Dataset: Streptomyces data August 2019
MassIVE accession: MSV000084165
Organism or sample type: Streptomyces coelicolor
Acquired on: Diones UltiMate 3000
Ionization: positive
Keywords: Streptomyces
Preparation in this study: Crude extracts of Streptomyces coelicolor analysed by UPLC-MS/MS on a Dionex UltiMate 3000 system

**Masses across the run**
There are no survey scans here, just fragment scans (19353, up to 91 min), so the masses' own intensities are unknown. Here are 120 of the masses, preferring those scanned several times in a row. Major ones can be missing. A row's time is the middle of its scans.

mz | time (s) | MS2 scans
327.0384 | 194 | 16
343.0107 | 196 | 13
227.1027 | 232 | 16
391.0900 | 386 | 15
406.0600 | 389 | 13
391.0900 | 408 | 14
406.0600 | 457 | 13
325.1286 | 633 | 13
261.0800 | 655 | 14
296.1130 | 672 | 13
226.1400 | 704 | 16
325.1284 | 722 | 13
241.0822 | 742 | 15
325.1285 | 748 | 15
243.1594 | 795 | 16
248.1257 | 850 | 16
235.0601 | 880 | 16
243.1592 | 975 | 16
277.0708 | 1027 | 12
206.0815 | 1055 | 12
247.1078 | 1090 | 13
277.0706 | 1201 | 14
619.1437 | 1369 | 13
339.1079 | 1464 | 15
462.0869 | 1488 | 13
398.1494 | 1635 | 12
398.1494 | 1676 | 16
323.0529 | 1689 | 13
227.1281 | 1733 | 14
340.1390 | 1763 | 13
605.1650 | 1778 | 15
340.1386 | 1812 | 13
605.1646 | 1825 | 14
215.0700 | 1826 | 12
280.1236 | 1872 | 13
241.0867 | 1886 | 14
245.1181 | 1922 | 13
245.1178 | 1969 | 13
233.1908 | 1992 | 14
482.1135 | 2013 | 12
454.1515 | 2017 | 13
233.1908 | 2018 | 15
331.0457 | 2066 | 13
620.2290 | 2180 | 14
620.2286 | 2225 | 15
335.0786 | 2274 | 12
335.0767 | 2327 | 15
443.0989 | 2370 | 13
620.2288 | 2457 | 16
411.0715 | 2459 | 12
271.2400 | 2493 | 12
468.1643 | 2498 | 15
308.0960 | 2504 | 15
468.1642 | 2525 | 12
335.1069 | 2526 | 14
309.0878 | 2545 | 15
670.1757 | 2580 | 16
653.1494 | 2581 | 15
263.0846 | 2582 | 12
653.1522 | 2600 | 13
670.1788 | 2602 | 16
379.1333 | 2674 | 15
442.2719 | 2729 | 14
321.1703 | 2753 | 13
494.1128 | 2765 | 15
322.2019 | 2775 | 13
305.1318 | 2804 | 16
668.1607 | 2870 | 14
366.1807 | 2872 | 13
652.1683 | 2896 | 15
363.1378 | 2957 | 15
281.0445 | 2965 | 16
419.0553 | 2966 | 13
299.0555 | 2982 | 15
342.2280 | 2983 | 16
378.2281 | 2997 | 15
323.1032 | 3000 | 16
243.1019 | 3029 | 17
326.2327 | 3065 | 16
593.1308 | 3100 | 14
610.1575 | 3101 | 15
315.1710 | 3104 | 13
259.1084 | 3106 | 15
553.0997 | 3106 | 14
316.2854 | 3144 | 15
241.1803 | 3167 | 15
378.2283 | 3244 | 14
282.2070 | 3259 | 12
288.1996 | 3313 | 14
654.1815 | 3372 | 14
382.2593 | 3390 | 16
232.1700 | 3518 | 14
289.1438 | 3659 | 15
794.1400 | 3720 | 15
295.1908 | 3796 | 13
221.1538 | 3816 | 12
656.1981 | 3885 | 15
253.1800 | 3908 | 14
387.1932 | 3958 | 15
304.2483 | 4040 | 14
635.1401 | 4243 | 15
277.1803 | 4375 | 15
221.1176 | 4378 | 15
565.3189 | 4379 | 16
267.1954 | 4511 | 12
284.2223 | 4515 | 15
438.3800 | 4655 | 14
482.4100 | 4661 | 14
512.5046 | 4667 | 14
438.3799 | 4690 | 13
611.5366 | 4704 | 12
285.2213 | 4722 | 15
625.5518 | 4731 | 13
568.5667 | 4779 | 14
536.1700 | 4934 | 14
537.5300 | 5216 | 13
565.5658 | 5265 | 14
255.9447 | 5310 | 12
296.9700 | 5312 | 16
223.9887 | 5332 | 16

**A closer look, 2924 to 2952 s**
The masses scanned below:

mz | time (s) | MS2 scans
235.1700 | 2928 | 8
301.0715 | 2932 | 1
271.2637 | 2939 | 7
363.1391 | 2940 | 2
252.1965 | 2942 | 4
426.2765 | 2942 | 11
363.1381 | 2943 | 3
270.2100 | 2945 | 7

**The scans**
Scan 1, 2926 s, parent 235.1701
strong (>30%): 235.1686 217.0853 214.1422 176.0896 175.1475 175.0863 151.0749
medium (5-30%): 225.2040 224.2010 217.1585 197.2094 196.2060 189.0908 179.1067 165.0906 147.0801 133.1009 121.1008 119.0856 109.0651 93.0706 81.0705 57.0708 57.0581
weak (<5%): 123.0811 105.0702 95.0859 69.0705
C15H23O2+; most likely C15H22O2 as [M+H]+. No structure assigned. Some main peaks are unassigned, so the spectrum may be mixed.

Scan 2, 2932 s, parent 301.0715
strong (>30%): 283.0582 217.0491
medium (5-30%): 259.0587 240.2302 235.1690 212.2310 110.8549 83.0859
Ion formula C16H13O6+; adduct and structure open.
Assigned peaks: 217.0491: C12H9O4+ (loss of C4H4O2); 259.0587: C14H11O5+ (loss of C2H2O); 283.0582: C16H11O5+ (loss of H2O)

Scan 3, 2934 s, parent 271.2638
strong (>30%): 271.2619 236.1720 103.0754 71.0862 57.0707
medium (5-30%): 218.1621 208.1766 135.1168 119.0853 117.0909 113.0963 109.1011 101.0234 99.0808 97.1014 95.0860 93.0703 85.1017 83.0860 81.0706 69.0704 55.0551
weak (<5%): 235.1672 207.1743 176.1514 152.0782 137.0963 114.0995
C17H35O2+; most likely C17H34O2 as [M+H]+. No structure assigned. Class: Fatty Acyls.
Assigned peaks: 55.0551: C4H7+; 57.0707: C4H9+; 69.0704: C5H9+; 71.0862: C5H11+; 81.0706: C6H9+; 83.0860: C6H11+; 85.1017: C6H13+; 93.0703: C7H9+; 95.0860: C7H11+; 97.1014: C7H13+; 99.0808: C6H11O+; 103.0754: C5H11O2+; 109.1011: C8H13+; 113.0963: C7H13O+; 117.0909: C6H13O2+; 135.1168: C10H15+; 271.2619: precursor
Chance of each structure for C17H34O2 [M+H]+: Methyl hexadecanoate, CCCCCCCCCCCCCCCC(=O)OC 0.36; none of these 0.64

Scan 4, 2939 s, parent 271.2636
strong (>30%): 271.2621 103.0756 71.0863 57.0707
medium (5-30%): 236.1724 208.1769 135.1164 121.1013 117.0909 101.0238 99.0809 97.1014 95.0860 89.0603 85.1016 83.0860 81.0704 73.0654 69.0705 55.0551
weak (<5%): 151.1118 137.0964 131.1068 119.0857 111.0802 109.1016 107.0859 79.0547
C17H35O2+; most likely C17H34O2 as [M+H]+. No structure assigned.
Assigned peaks: 55.0551: C4H7+; 57.0707: C4H9+; 69.0705: C5H9+; 71.0863: C5H11+; 73.0654: C4H9O+; 79.0547: C6H7+; 81.0704: C6H9+; 83.0860: C6H11+; 85.1016: C6H13+; 95.0860: C7H11+; 97.1014: C7H13+; 99.0809: C6H11O+; 103.0756: C5H11O2+; 107.0859: C8H11+; 109.1016: C8H13+; 111.0802: C7H11O+; 117.0909: C6H13O2+; 121.1013: C9H13+; 131.1068: C7H15O2+; 135.1164: C10H15+; 271.2621: precursor
Chance of each structure for C17H34O2 [M+H]+: Methyl hexadecanoate, CCCCCCCCCCCCCCCC(=O)OC 0.37; none of these 0.63

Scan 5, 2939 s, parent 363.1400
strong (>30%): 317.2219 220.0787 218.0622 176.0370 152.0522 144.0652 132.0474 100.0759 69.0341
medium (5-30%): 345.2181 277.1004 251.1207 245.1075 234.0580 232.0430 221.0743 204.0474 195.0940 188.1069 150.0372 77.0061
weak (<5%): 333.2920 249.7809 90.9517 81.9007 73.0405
C18H23N2O4S+; most likely C18H22N2O4S as [M+H]+. No structure assigned.
Assigned peaks: 69.0341: C4H5O+; 73.0405: C2H5N2O+; 77.0061: C2H5OS+; 100.0759: C5H10NO+; 132.0474: C5H10NOS+; 144.0652: C6H10NO3+; 150.0372: C8H8NS+; 152.0522: C8H10NS+; 176.0370: C6H10NO3S+; 188.1069: C12H14NO+; 195.0940: C10H15N2S+; 204.0474: C11H10NOS+; 218.0622: C12H12NOS+; 220.0787: C12H14NOS+; 221.0743: C11H13N2OS+; 232.0430: C12H10NO2S+; 234.0580: C12H12NO2S+; 245.1075: C17H13N2+; 251.1207: C13H19N2OS+; 277.1004: C14H17N2O2S+ (loss of C4H6O2)

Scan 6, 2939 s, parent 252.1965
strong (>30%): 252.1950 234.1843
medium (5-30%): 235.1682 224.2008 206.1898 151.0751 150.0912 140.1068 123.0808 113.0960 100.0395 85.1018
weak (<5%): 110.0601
Ion formula C15H26NO2+; adduct and structure open.
Assigned peaks: 85.1018: C6H13+; 100.0395: C4H6NO2+; 110.0601: C6H8NO+; 113.0960: C7H13O+; 123.0808: C8H11O+; 140.1068: C8H14NO+; 150.0912: C9H12NO+; 151.0751: C9H11O2+; 206.1898: C14H24N+ (loss of CH2O2); 224.2008: C14H26NO+ (loss of CO); 234.1843: C15H24NO+ (loss of H2O); 235.1682: C15H23O2+ (loss of NH3); 252.1950: precursor

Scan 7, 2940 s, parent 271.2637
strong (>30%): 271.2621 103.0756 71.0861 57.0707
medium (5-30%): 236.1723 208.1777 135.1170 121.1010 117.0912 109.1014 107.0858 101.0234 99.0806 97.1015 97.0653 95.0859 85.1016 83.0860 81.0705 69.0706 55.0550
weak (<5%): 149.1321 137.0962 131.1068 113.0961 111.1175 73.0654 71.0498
C17H35O2+; most likely C17H34O2 as [M+H]+. No structure assigned.
Assigned peaks: 55.0550: C4H7+; 57.0707: C4H9+; 69.0706: C5H9+; 71.0498: C4H7O+; 71.0861: C5H11+; 73.0654: C4H9O+; 81.0705: C6H9+; 83.0860: C6H11+; 85.1016: C6H13+; 95.0859: C7H11+; 97.0653: C6H9O+; 97.1015: C7H13+; 99.0806: C6H11O+; 103.0756: C5H11O2+; 107.0858: C8H11+; 109.1014: C8H13+; 111.1175: C8H15+; 113.0961: C7H13O+; 117.0912: C6H13O2+; 121.1010: C9H13+; 131.1068: C7H15O2+; 135.1170: C10H15+; 149.1321: C11H17+; 271.2621: precursor
Chance of each structure for C17H34O2 [M+H]+: Methyl hexadecanoate, CCCCCCCCCCCCCCCC(=O)OC 0.37; none of these 0.63

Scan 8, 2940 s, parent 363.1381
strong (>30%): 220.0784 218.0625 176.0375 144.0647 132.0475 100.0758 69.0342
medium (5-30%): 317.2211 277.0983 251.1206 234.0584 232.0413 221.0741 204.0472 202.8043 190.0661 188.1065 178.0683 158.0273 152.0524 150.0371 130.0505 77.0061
C18H23N2O4S+; most likely C18H22N2O4S as [M+H]+. No structure assigned.
Assigned peaks: 69.0342: C4H5O+; 77.0061: C2H5OS+; 100.0758: C5H10NO+; 130.0505: C5H8NO3+; 132.0475: C5H10NOS+; 144.0647: C6H10NO3+; 150.0371: C8H8NS+; 152.0524: C8H10NS+; 158.0273: C6H8NO2S+; 176.0375: C6H10NO3S+; 178.0683: C10H12NS+; 188.1065: C12H14NO+; 204.0472: C11H10NOS+; 218.0625: C12H12NOS+; 220.0784: C12H14NOS+; 221.0741: C11H13N2OS+; 232.0413: C12H10NO2S+; 234.0584: C12H12NO2S+; 251.1206: C13H19N2OS+; 277.0983: C17H13N2O2+

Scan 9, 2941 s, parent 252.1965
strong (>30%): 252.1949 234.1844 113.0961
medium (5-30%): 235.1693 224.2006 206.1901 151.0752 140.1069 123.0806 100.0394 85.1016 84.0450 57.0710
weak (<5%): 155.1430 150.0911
Ion formula C15H26NO2+; adduct and structure open.
Assigned peaks: 84.0450: C4H6NO+; 85.1016: C6H13+; 100.0394: C4H6NO2+; 113.0961: C7H13O+; 123.0806: C8H11O+; 140.1069: C8H14NO+; 150.0911: C9H12NO+; 151.0752: C9H11O2+; 155.1430: C10H19O+ (loss of C5H7NO); 206.1901: C14H24N+ (loss of CH2O2); 224.2006: C14H26NO+ (loss of CO); 234.1844: C15H24NO+ (loss of H2O); 235.1693: C15H23O2+ (loss of NH3); 252.1949: precursor

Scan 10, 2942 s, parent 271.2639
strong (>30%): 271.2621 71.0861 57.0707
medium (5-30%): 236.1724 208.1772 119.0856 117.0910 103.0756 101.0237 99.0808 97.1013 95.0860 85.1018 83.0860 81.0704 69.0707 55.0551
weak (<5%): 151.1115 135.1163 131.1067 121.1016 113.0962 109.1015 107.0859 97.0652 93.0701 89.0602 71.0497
C17H35O2+; most likely C17H34O2 as [M+H]+. No structure assigned.
Assigned peaks: 55.0551: C4H7+; 57.0707: C4H9+; 69.0707: C5H9+; 71.0497: C4H7O+; 71.0861: C5H11+; 81.0704: C6H9+; 83.0860: C6H11+; 85.1018: C6H13+; 93.0701: C7H9+; 95.0860: C7H11+; 97.0652: C6H9O+; 97.1013: C7H13+; 99.0808: C6H11O+; 103.0756: C5H11O2+; 107.0859: C8H11+; 109.1015: C8H13+; 113.0962: C7H13O+; 117.0910: C6H13O2+; 121.1016: C9H13+; 131.1067: C7H15O2+; 135.1163: C10H15+; 271.2621: precursor
Chance of each structure for C17H34O2 [M+H]+: Methyl hexadecanoate, CCCCCCCCCCCCCCCC(=O)OC 0.37; none of these 0.63

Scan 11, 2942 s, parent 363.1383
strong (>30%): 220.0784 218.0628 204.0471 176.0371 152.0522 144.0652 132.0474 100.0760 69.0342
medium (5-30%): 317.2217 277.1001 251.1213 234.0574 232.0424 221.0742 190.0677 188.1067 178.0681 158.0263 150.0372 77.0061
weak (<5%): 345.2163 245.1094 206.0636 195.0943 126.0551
C18H23N2O4S+; most likely C18H22N2O4S as [M+H]+. No structure assigned.
Assigned peaks: 69.0342: C4H5O+; 77.0061: C2H5OS+; 100.0760: C5H10NO+; 126.0551: C6H8NO2+; 132.0474: C5H10NOS+; 144.0652: C6H10NO3+; 150.0372: C8H8NS+; 152.0522: C8H10NS+; 158.0263: C6H8NO2S+; 176.0371: C6H10NO3S+; 178.0681: C10H12NS+; 188.1067: C12H14NO+; 190.0677: C11H12NS+; 195.0943: C10H15N2S+; 204.0471: C11H10NOS+; 206.0636: C11H12NOS+; 218.0628: C12H12NOS+; 220.0784: C12H14NOS+; 221.0742: C11H13N2OS+; 232.0424: C12H10NO2S+; 234.0574: C12H12NO2S+; 245.1094: C14H17N2S+; 251.1213: C13H19N2OS+; 277.1001: C14H17N2O2S+ (loss of C4H6O2)

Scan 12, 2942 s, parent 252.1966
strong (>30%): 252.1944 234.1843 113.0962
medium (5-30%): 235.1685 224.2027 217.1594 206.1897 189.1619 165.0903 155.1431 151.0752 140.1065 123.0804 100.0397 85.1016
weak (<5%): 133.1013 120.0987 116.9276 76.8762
Ion formula C15H26NO2+; adduct and structure open.
Assigned peaks: 85.1016: C6H13+; 100.0397: C4H6NO2+; 113.0962: C7H13O+; 123.0804: C8H11O+; 133.1013: C10H13+; 140.1065: C8H14NO+; 151.0752: C9H11O2+; 155.1431: C10H19O+ (loss of C5H7NO); 165.0903: C10H13O2+ (loss of C5H13N); 206.1897: C14H24N+ (loss of CH2O2); 217.1594: C15H21O+ (loss of H2O + NH3); 234.1843: C15H24NO+ (loss of H2O); 235.1685: C15H23O2+ (loss of NH3); 252.1944: precursor

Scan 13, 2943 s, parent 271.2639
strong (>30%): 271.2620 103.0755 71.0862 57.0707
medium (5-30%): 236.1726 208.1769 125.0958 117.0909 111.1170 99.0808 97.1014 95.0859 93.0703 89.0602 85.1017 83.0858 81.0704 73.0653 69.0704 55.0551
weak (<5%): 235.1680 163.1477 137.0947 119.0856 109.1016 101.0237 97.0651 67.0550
C17H35O2+; most likely C17H34O2 as [M+H]+. No structure assigned.
Assigned peaks: 55.0551: C4H7+; 57.0707: C4H9+; 67.0550: C5H7+; 69.0704: C5H9+; 71.0862: C5H11+; 73.0653: C4H9O+; 81.0704: C6H9+; 83.0858: C6H11+; 85.1017: C6H13+; 93.0703: C7H9+; 95.0859: C7H11+; 97.0651: C6H9O+; 97.1014: C7H13+; 99.0808: C6H11O+; 103.0755: C5H11O2+; 109.1016: C8H13+; 111.1170: C8H15+; 117.0909: C6H13O2+; 125.0958: C8H13O+; 271.2620: precursor
Chance of each structure for C17H34O2 [M+H]+: Methyl hexadecanoate, CCCCCCCCCCCCCCCC(=O)OC 0.37; none of these 0.63

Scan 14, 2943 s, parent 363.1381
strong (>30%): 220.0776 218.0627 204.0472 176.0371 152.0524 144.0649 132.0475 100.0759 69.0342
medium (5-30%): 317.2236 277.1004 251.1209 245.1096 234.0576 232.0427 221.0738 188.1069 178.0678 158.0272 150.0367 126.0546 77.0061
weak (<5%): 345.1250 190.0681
C18H23N2O4S+; most likely C18H22N2O4S as [M+H]+. No structure assigned.
Assigned peaks: 69.0342: C4H5O+; 77.0061: C2H5OS+; 100.0759: C5H10NO+; 126.0546: C6H8NO2+; 132.0475: C5H10NOS+; 144.0649: C6H10NO3+; 150.0367: C8H8NS+; 152.0524: C8H10NS+; 158.0272: C6H8NO2S+; 176.0371: C6H10NO3S+; 178.0678: C10H12NS+; 188.1069: C12H14NO+; 190.0681: C11H12NS+; 204.0472: C11H10NOS+; 218.0627: C12H12NOS+; 220.0776: C12H14NOS+; 221.0738: C11H13N2OS+; 232.0427: C12H10NO2S+; 234.0576: C12H12NO2S+; 245.1096: C14H17N2S+; 251.1209: C13H19N2OS+; 277.1004: C14H17N2O2S+ (loss of C4H6O2); 345.1250: C18H21N2O3S+ (loss of H2O)

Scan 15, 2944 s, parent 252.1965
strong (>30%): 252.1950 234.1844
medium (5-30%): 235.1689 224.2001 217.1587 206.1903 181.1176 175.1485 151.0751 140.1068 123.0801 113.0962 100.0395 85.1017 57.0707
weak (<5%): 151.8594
Ion formula C15H26NO2+; adduct and structure open.
Assigned peaks: 57.0707: C4H9+; 85.1017: C6H13+; 100.0395: C4H6NO2+; 113.0962: C7H13O+; 123.0801: C8H11O+; 140.1068: C8H14NO+; 151.0751: C9H11O2+; 175.1485: C13H19+ (loss of C2H7NO2); 206.1903: C14H24N+ (loss of CH2O2); 217.1587: C15H21O+ (loss of H2O + NH3); 224.2001: C14H26NO+ (loss of CO); 234.1844: C15H24NO+ (loss of H2O); 235.1689: C15H23O2+ (loss of NH3); 252.1950: precursor

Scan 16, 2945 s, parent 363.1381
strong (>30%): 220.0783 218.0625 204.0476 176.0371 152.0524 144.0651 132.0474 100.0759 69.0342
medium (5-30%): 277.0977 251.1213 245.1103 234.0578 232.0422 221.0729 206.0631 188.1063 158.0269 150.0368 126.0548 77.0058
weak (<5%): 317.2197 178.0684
C18H23N2O4S+; most likely C18H22N2O4S as [M+H]+. No structure assigned.
Assigned peaks: 69.0342: C4H5O+; 77.0058: C2H5OS+; 100.0759: C5H10NO+; 126.0548: C6H8NO2+; 132.0474: C5H10NOS+; 144.0651: C6H10NO3+; 150.0368: C8H8NS+; 152.0524: C8H10NS+; 158.0269: C6H8NO2S+; 176.0371: C6H10NO3S+; 178.0684: C10H12NS+; 188.1063: C12H14NO+; 204.0476: C11H10NOS+; 206.0631: C11H12NOS+; 218.0625: C12H12NOS+; 220.0783: C12H14NOS+; 221.0729: C11H13N2OS+; 232.0422: C12H10NO2S+; 234.0578: C12H12NO2S+; 245.1103: C14H17N2S+; 251.1213: C13H19N2OS+; 277.0977: C17H13N2O2+

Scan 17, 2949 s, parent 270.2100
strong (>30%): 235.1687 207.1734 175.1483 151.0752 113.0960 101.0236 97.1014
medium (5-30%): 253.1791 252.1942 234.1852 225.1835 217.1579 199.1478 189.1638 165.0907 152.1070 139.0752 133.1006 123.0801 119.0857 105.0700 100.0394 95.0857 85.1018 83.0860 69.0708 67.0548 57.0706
By mass alone: 67.0548 C5H7+, 57.0706 C4H9+.

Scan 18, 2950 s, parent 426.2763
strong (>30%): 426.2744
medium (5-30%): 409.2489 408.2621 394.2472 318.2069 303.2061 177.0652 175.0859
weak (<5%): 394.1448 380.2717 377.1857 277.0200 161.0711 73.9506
Tentative composition C25H36N3O3+. This scan alone may not settle the call.
Assigned peaks: 161.0711: C9H9N2O+; 175.0859: C10H11N2O+; 177.0652: C9H9N2O2+; 303.2061: C18H27N2O2+; 318.2069: C19H28NO3+; 394.2472: C24H32N3O2+ (loss of CH4O); 408.2621: C25H34N3O2+ (loss of H2O); 409.2489: C25H33N2O3+ (loss of NH3); 426.2744: precursor

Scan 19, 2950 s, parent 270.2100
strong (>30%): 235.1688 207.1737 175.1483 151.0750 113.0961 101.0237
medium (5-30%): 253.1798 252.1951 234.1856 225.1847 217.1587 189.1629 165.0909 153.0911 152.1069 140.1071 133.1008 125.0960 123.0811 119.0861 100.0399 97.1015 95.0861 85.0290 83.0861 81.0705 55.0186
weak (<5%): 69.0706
By mass alone: 55.0186 C3H3O+.

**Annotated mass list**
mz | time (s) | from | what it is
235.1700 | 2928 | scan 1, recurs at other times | probably C15H22O2 [M+H]+ (the spectrum may be mixed) (perhaps background, or a peak's tail)
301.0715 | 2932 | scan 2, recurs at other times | C16H13O6+ (perhaps background, or a peak's tail)
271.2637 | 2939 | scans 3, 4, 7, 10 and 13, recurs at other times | probably C17H34O2 [M+H]+ (perhaps background, or a peak's tail)
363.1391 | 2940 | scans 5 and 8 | probably C18H22N2O4S [M+H]+
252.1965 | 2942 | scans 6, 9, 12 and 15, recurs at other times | C15H26NO2+ (perhaps background, or a peak's tail)
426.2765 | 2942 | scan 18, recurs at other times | tentatively C25H36N3O3+ (perhaps background, or a peak's tail)
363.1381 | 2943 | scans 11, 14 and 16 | probably C18H22N2O4S [M+H]+
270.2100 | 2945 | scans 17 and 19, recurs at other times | not assigned (perhaps background, or a peak's tail)